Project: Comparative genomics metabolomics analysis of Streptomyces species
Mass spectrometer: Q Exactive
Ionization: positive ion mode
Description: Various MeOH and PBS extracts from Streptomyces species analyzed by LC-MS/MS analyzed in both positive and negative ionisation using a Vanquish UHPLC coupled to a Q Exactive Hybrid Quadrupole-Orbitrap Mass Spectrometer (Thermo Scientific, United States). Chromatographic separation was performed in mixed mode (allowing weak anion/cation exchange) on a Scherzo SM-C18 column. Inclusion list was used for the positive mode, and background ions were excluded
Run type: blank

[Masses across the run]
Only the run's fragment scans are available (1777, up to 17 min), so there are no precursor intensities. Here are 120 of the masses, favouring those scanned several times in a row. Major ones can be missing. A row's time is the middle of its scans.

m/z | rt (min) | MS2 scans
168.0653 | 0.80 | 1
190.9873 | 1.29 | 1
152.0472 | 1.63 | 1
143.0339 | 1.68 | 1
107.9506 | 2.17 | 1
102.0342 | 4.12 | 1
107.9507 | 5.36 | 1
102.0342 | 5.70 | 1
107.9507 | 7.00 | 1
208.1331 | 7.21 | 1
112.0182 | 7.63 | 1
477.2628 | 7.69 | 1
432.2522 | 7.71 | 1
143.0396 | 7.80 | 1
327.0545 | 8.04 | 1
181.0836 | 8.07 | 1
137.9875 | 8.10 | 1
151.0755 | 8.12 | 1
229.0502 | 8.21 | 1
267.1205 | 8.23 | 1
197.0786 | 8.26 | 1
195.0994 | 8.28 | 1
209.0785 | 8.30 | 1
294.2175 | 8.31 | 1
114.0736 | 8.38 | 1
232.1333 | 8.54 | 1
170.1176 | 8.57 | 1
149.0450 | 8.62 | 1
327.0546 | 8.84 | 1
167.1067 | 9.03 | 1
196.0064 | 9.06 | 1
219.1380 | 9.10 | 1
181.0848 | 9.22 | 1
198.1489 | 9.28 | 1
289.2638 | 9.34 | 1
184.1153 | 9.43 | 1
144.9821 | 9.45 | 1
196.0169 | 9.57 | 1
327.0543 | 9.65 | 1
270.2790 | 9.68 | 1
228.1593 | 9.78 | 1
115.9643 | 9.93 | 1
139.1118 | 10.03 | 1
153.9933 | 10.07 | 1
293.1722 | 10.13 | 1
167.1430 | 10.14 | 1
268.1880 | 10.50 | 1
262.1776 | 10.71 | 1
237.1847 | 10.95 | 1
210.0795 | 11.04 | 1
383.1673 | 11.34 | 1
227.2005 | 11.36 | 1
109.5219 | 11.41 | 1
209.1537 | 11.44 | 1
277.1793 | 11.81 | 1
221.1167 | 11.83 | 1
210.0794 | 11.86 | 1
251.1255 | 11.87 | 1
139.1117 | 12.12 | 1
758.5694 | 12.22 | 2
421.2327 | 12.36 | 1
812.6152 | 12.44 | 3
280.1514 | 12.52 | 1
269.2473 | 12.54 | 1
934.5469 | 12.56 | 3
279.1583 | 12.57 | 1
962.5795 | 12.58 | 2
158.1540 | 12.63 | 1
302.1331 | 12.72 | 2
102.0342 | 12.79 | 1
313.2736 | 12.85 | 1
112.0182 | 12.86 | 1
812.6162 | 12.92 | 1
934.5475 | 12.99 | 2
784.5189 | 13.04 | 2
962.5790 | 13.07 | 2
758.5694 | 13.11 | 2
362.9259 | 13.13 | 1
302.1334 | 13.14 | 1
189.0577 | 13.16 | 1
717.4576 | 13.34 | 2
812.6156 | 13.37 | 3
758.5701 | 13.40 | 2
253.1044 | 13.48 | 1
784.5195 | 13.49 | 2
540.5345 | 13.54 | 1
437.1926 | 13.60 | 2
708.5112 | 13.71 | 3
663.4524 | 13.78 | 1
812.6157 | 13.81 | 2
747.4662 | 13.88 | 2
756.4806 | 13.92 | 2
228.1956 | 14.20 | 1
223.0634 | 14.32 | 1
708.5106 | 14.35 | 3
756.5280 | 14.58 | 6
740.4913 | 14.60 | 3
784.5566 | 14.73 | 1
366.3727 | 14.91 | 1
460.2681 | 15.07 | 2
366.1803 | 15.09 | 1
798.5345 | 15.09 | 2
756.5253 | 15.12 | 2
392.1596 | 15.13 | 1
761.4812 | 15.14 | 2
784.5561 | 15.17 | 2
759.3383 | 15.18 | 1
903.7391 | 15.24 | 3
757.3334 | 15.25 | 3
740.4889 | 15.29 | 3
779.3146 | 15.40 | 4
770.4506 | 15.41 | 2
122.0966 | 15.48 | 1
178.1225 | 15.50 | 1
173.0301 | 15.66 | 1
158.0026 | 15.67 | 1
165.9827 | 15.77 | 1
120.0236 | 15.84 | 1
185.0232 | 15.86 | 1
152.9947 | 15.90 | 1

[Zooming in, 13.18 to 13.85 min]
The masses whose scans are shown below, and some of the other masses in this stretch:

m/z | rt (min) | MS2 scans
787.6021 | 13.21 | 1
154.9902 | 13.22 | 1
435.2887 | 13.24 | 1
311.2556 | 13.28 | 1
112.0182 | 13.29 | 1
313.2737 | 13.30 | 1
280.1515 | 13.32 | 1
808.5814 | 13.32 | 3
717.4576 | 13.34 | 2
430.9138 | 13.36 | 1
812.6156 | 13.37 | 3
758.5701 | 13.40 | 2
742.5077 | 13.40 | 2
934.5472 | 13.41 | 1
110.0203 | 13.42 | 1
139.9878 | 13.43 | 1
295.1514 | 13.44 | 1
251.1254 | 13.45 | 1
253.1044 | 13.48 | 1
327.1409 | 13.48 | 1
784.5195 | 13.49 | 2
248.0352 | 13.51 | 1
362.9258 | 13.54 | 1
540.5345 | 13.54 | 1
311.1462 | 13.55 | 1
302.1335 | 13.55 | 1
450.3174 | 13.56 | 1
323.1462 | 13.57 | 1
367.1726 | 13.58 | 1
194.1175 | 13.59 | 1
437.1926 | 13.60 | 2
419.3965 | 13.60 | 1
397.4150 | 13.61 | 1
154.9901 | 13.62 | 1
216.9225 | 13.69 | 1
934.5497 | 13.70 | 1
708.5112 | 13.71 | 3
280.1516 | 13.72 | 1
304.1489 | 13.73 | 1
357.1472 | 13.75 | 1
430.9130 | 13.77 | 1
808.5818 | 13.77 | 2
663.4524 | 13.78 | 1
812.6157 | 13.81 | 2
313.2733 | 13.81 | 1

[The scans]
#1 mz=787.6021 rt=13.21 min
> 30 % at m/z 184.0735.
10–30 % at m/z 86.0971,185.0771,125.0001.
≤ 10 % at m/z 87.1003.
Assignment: Ion formula probably C44H85NO8P+. The selected precursor is its M+1 isotope peak.

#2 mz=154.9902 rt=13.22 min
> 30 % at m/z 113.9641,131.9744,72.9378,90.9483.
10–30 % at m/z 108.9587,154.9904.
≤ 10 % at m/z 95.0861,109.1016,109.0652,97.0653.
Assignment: Likely inorganic or metal-containing ion.

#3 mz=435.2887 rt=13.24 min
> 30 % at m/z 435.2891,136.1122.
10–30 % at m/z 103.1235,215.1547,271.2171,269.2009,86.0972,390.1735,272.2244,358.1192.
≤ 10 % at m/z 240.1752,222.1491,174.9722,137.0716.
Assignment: Fragments with one fitting formula: 137.0716 C7H9N2O+, 136.1122 C9H14N+, 103.1235 C5H15N2+.

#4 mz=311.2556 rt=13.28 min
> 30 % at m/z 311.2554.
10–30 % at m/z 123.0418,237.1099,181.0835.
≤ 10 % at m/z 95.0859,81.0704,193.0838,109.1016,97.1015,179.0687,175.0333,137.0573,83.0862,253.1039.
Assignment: Fragments with one fitting formula: 109.1016 C8H13+, 97.1015 C7H13+, 95.0859 C7H11+, 81.0704 C6H9+.

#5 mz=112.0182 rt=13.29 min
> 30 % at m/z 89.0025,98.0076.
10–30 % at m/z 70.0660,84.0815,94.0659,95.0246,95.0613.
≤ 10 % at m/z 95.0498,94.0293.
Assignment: Not annotated.

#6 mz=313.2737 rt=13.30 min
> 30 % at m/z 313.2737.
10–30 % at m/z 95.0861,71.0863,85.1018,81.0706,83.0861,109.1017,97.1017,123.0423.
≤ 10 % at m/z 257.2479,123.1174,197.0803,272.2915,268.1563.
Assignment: Fragments with one fitting formula: 123.1174 C9H15+, 109.1017 C8H13+, 97.1017 C7H13+, 95.0861 C7H11+, 85.1018 C6H13+, 83.0861 C6H11+.

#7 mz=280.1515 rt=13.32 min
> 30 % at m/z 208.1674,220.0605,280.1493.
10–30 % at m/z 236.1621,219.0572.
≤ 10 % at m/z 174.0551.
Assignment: Ion C13H23NNaO4+, likely [M+Na]+ of C13H23NO4; structure open. This ion alone may not settle the call.
Assigned peaks: 280.1493 = C13H23NNaO4+ (precursor); 236.1621 = C12H23NNaO2+; 208.1674 = C11H23NNaO+

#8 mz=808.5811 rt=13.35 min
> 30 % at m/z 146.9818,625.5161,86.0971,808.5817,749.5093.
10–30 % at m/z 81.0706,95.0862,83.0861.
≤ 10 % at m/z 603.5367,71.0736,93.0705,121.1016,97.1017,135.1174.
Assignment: Ion C44H84NNaO8P+, likely [M+Na]+ of C44H84NO8P; structure open. Likely class: Glycerophospholipids.
Assigned peaks: 808.5817 = C44H84NNaO8P+ (precursor); 749.5093 = C41H75NaO8P+; 603.5367 = C39H71O4+; 146.9818 = C2H5NaO4P+; 135.1174 = C10H15+; 121.1016 = C9H13+; 97.1017 = C7H13+; 95.0862 = C7H11+; 93.0705 = C7H9+; 86.0971 = C5H12N+; 83.0861 = C6H11+; 81.0706 = C6H9+

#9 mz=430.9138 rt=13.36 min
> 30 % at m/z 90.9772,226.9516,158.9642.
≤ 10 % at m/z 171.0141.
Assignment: Likely salt cluster ion.

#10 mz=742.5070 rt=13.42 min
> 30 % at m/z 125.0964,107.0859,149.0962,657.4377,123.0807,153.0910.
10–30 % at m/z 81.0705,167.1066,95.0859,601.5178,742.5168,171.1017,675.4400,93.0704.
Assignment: [M+NH4]+ of C40H68O11; best candidate, uncertain: Nigericin, COC1CC(CC2CCC(C)C(C(C)C(=O)O)O2)OC2(OC(C)(C3CCC(C)(C4OC(C5OC(O)(CO)C(C)CC5C)CC4C)O3)CC2C)C1C.
Chance of each structure for C40H68O11 [M+NH4]+: Nigericin, COC1CC(CC2CCC(C)C(C(C)C(=O)O)O2)OC2(OC(C)(C3CCC(C)(C4OC(C5OC(O)(CO)C(C)CC5C)CC4C)O3)CC2C)C1C, p=0.52; Abierixin, COC1CC(CC(O)CCC(C)C=C(C)C(=O)O)OC2(OC(C)(C3CCC(C)(C4OC(C5OC(O)(CO)C(C)CC5C)CC4C)O3)CC2C)C1C, p=0.12; CC1CC(C)C(O)(CO)OC1C1CC(C)C(C2(C)CCC(C3(C)CC(C)C4(OC(CC5CCC(C)C(C(C)C(=O)O)O5)CC(CO)C4C)O3)O2)O1, p=0.04; something else, p=0.32
Assigned peaks: 742.5168 = C40H72NO11+ (precursor); 657.4377 = C39H61O8+; 171.1017 = C9H15O3+; 167.1066 = C10H15O2+; 153.0910 = C9H13O2+; 149.0962 = C10H13O+; 125.0964 = C8H13O+; 123.0807 = C8H11O+; 107.0859 = C8H11+; 95.0859 = C7H11+; 93.0704 = C7H9+; 81.0705 = C6H9+

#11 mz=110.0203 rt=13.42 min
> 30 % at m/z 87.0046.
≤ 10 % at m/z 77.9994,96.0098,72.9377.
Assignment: Likely inorganic or metal-containing ion. A better scan would help confirm this.

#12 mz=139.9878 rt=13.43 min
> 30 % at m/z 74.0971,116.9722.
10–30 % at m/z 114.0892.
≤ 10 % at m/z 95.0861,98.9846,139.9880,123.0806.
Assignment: Likely inorganic or metal-containing ion. A better scan would help confirm this.

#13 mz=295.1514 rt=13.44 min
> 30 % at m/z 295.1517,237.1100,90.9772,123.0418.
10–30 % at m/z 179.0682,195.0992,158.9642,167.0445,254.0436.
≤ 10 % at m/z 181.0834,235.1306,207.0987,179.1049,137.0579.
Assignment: Ion formula probably C14H24NaO5+.
Assigned peaks: 295.1517 = C14H24NaO5+ (precursor); 237.1100 = C11H18NaO4+; 235.1306 = C12H20NaO3+; 207.0987 = C10H16NaO3+; 195.0992 = C9H16NaO3+; 181.0834 = C8H14NaO3+; 179.1049 = C9H16NaO2+; 179.0682 = C8H12NaO3+; 137.0579 = C6H10NaO2+; 123.0418 = C5H8NaO2+

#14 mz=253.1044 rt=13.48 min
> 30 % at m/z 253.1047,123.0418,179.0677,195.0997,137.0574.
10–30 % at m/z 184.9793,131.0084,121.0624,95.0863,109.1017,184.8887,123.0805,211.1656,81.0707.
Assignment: Ion C11H18NaO5+, likely [M+Na]+ of C11H18O5; structure open.
Assigned peaks: 253.1047 = C11H18NaO5+ (precursor); 195.0997 = C9H16NaO3+; 179.0677 = C8H12NaO3+; 137.0574 = C6H10NaO2+; 123.0805 = C8H11O+; 123.0418 = C5H8NaO2+; 121.0624 = C6H10NaO+; 109.1017 = C8H13+; 95.0863 = C7H11+; 81.0707 = C6H9+

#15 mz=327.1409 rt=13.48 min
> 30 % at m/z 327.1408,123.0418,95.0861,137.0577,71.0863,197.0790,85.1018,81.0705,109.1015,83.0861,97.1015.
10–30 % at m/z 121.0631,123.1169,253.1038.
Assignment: Ion formula probably C14H24NaO7+. The call may need more than this one scan.
Assigned peaks: 327.1408 = C14H24NaO7+ (precursor); 197.0790 = C8H14NaO4+; 137.0577 = C6H10NaO2+; 123.1169 = C9H15+; 123.0418 = C5H8NaO2+; 121.0631 = C6H10NaO+; 109.1015 = C8H13+; 97.1015 = C7H13+; 95.0861 = C7H11+; 85.1018 = C6H13+; 83.0861 = C6H11+; 81.0705 = C6H9+; 71.0863 = C5H11+

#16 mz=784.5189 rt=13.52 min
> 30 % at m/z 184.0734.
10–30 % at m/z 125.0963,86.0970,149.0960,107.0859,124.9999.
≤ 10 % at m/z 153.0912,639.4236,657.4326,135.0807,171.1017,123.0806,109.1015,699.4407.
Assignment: Fragments with one fitting formula: 171.1017 C9H15O3+, 153.0912 C9H13O2+, 149.0960 C10H13O+, 135.0807 C9H11O+, 125.0963 C8H13O+, 123.0806 C8H11O+, 109.1015 C8H13+, 107.0859 C8H11+, 86.0970 C5H12N+.

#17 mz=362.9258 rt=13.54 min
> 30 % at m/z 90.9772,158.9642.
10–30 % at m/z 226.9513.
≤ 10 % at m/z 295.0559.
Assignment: Likely salt cluster ion.

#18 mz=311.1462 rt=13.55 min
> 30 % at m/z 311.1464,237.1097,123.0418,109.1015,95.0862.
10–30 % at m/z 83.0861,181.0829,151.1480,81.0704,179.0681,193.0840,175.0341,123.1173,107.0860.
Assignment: Ion formula probably C14H24NaO6+.
Assigned peaks: 311.1464 = C14H24NaO6+ (precursor); 237.1097 = C11H18NaO4+; 193.0840 = C9H14NaO3+; 179.0681 = C8H12NaO3+; 151.1480 = C11H19+; 123.1173 = C9H15+; 123.0418 = C5H8NaO2+; 109.1015 = C8H13+; 107.0860 = C8H11+; 95.0862 = C7H11+; 83.0861 = C6H11+; 81.0704 = C6H9+

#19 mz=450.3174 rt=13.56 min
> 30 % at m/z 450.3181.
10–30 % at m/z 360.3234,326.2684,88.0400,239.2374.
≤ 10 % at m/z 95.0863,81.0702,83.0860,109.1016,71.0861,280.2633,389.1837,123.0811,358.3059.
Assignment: Fragments with one fitting formula: 123.0811 C8H11O+, 109.1016 C8H13+, 83.0860 C6H11+, 81.0702 C6H9+, 71.0861 C5H11+.

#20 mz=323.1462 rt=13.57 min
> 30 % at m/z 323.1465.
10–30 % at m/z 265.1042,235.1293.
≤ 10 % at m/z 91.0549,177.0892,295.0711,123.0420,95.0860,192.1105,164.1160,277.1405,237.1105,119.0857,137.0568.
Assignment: Ion C15H24NaO6+, likely [M+Na]+ of C15H24O6; structure open.
Assigned peaks: 323.1465 = C15H24NaO6+ (precursor); 265.1042 = C12H18NaO5+; 237.1105 = C11H18NaO4+; 177.0892 = C9H14NaO2+; 137.0568 = C6H10NaO2+; 123.0420 = C5H8NaO2+; 119.0857 = C9H11+; 95.0860 = C7H11+; 91.0549 = C7H7+

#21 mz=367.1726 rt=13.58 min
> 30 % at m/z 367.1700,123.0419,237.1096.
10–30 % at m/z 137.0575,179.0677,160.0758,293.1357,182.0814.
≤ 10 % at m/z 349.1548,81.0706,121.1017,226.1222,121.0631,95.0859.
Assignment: Fragments with one fitting formula: 121.1017 C9H13+, 95.0859 C7H11+. Ranked ion formulas (unconfirmed): C17H28NaO7+ 0.21.

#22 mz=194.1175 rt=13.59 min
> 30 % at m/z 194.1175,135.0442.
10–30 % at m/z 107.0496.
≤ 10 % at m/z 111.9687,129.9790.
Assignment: Tentatively (4-carboxyphenyl)methyl-trimethylazanium, C[N+](C)(C)Cc1ccc(C(=O)O)cc1 or a related isomer (C11H16NO2, [M]+).
Chance of each structure for C11H16NO2 [M]+: (4-carboxyphenyl)methyl-trimethylazanium, C[N+](C)(C)Cc1ccc(C(=O)O)cc1, p=0.49; (3-carboxyphenyl)methyl-trimethylazanium, C[N+](C)(C)Cc1cccc(C(=O)O)c1, p=0.06; something else, p=0.45
Assigned peaks: 194.1175 = C11H16NO2+ (precursor); 135.0442 = C8H7O2+; 107.0496 = C7H7O+

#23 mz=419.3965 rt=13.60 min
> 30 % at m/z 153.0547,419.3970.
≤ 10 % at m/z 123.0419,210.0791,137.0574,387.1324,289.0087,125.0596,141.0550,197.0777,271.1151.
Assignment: The ion is C25H52N2NaO+. This ion alone may not settle the call.

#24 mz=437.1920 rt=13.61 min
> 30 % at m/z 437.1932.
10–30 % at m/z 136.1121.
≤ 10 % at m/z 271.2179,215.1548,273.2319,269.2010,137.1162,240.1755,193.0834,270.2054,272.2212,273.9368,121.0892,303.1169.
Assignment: Fragments with one fitting formula: 136.1121 C9H14N+. Ranked ion formulas (unconfirmed): C22H33N2O3S2+ 0.10.

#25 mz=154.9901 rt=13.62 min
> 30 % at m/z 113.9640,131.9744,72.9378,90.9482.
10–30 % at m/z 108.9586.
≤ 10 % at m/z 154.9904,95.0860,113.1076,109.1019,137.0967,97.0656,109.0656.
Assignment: Likely inorganic or metal-containing ion.

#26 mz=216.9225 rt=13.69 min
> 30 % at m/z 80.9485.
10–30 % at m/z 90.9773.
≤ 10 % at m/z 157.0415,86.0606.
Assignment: Likely salt cluster ion: C2H2O4ClNa4+.

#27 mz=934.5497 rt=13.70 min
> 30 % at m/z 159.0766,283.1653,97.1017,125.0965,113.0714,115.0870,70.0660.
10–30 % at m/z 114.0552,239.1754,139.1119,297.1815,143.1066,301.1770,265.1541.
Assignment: Fragments with one fitting formula: 159.0766 C6H11N2O3+, 143.1066 C8H15O2+, 139.1119 C9H15O+, 125.0965 C8H13O+, 115.0870 C5H11N2O+, 114.0552 C5H8NO2+, 113.0714 C5H9N2O+, 97.1017 C7H13+.

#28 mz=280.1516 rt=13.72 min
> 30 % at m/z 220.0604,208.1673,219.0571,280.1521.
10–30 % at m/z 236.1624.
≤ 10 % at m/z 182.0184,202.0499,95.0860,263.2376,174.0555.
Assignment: The ion is C13H23NNaO4+. This ion alone may not settle the call.

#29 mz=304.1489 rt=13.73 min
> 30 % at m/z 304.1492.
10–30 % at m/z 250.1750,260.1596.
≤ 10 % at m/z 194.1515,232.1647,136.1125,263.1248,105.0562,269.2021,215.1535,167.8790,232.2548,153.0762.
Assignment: Mass differences fit CO2 to 260.1596. Fragments with one fitting formula: 153.0762 C5H13O5+, 136.1125 C9H14N+.

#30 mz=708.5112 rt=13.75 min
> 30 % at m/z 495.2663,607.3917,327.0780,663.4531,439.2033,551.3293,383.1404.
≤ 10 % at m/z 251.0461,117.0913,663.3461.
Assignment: Ranked ion formulas (unconfirmed): C44H71NO4P+ 0.14.

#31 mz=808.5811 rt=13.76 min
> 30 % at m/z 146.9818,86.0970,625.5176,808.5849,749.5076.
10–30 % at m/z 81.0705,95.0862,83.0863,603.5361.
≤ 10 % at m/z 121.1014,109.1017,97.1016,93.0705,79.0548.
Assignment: Ion C44H84NNaO8P+, likely [M+Na]+ of C44H84NO8P; structure open.
Assigned peaks: 808.5849 = C44H84NNaO8P+ (precursor); 603.5361 = C39H71O4+; 146.9818 = C2H5NaO4P+; 121.1014 = C9H13+; 109.1017 = C8H13+; 97.1016 = C7H13+; 95.0862 = C7H11+; 93.0705 = C7H9+; 86.0970 = C5H12N+; 83.0863 = C6H11+; 81.0705 = C6H9+; 79.0548 = C6H7+

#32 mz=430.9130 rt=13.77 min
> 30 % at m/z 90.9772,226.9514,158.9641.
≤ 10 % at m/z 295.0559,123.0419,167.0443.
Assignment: Likely salt cluster ion.

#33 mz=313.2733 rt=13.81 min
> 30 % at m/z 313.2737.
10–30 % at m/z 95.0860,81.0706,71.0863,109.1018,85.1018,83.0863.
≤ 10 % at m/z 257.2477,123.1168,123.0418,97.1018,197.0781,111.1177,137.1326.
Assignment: Probably MG 16:0, C19H38O4, as [M+H-H2O]+.
Assigned peaks: 313.2737 = C19H37O3+ (precursor); 257.2477 = C16H33O2+; 137.1326 = C10H17+; 123.1168 = C9H15+; 111.1177 = C8H15+; 109.1018 = C8H13+; 97.1018 = C7H13+; 95.0860 = C7H11+; 85.1018 = C6H13+; 83.0863 = C6H11+; 81.0706 = C6H9+; 71.0863 = C5H11+

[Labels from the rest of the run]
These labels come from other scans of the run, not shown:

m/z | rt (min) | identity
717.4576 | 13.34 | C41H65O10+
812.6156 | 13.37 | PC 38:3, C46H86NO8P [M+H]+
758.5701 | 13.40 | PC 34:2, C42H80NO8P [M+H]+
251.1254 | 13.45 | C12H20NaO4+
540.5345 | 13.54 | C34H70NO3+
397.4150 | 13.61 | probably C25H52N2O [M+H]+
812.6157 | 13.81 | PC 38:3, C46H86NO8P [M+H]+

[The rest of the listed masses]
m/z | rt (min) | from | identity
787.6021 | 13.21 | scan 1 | perhaps an isotope peak of C44H85NO8P+
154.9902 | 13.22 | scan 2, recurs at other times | probably an inorganic or metal-containing ion (perhaps background, or a peak's tail)
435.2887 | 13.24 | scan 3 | no label
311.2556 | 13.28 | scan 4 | no label
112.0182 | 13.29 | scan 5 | no label
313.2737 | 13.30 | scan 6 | no label
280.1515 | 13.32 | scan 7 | probably C13H23NO4 [M+Na]+
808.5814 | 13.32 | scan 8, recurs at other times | probably C44H84NO8P [M+Na]+ (perhaps background, or a peak's tail)
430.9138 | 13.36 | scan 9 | probably a salt cluster ion
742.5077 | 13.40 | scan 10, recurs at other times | tentatively Nigericin, C40H68O11 [M+NH4]+ (perhaps background, or a peak's tail)
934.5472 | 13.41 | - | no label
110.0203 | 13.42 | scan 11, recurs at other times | probably an inorganic or metal-containing ion (perhaps background, or a peak's tail)
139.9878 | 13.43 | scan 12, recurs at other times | probably an inorganic or metal-containing ion (perhaps background, or a peak's tail)
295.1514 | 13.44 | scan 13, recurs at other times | tentatively C14H24NaO5+ (perhaps background, or a peak's tail)
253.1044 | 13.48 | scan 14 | probably C11H18O5 [M+Na]+
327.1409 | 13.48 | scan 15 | tentatively C14H24NaO7+
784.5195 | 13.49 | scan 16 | no label
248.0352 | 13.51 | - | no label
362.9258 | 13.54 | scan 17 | probably a salt cluster ion
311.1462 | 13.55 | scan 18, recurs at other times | tentatively C14H24NaO6+ (perhaps background, or a peak's tail)
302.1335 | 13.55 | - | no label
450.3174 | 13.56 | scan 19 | no label
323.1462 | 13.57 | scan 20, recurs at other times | probably C15H24O6 [M+Na]+ (perhaps background, or a peak's tail)
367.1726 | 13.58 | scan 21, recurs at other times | no label (perhaps background, or a peak's tail)
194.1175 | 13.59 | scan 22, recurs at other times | tentatively (4-carboxyphenyl)methyl-trimethylazanium or an isomer, C11H16NO2 [M]+, usually a lab contaminant (perhaps background, or a peak's tail)
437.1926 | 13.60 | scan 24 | no label
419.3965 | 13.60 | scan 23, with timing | probably [M+Na]+ of the molecule that gives 397.4150 (C25H52N2O)
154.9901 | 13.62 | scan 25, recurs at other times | probably an inorganic or metal-containing ion (perhaps background, or a peak's tail)
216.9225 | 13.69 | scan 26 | probably a salt cluster ion
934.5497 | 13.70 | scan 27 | no label
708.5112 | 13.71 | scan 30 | no label
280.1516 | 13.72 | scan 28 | probably C13H23NNaO4+
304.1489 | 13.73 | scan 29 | no label
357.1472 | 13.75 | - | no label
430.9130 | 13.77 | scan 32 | probably a salt cluster ion
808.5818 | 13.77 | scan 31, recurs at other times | probably C44H84NO8P [M+Na]+ (perhaps background, or a peak's tail)
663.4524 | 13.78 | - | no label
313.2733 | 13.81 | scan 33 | likely MG 16:0, C19H38O4 [M+H-H2O]+

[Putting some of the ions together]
- At 13.61 min, 2 masses probably come from one molecule, C25H52N2O: 397.4150 [M+H]+ and 419.3965 [M+Na]+.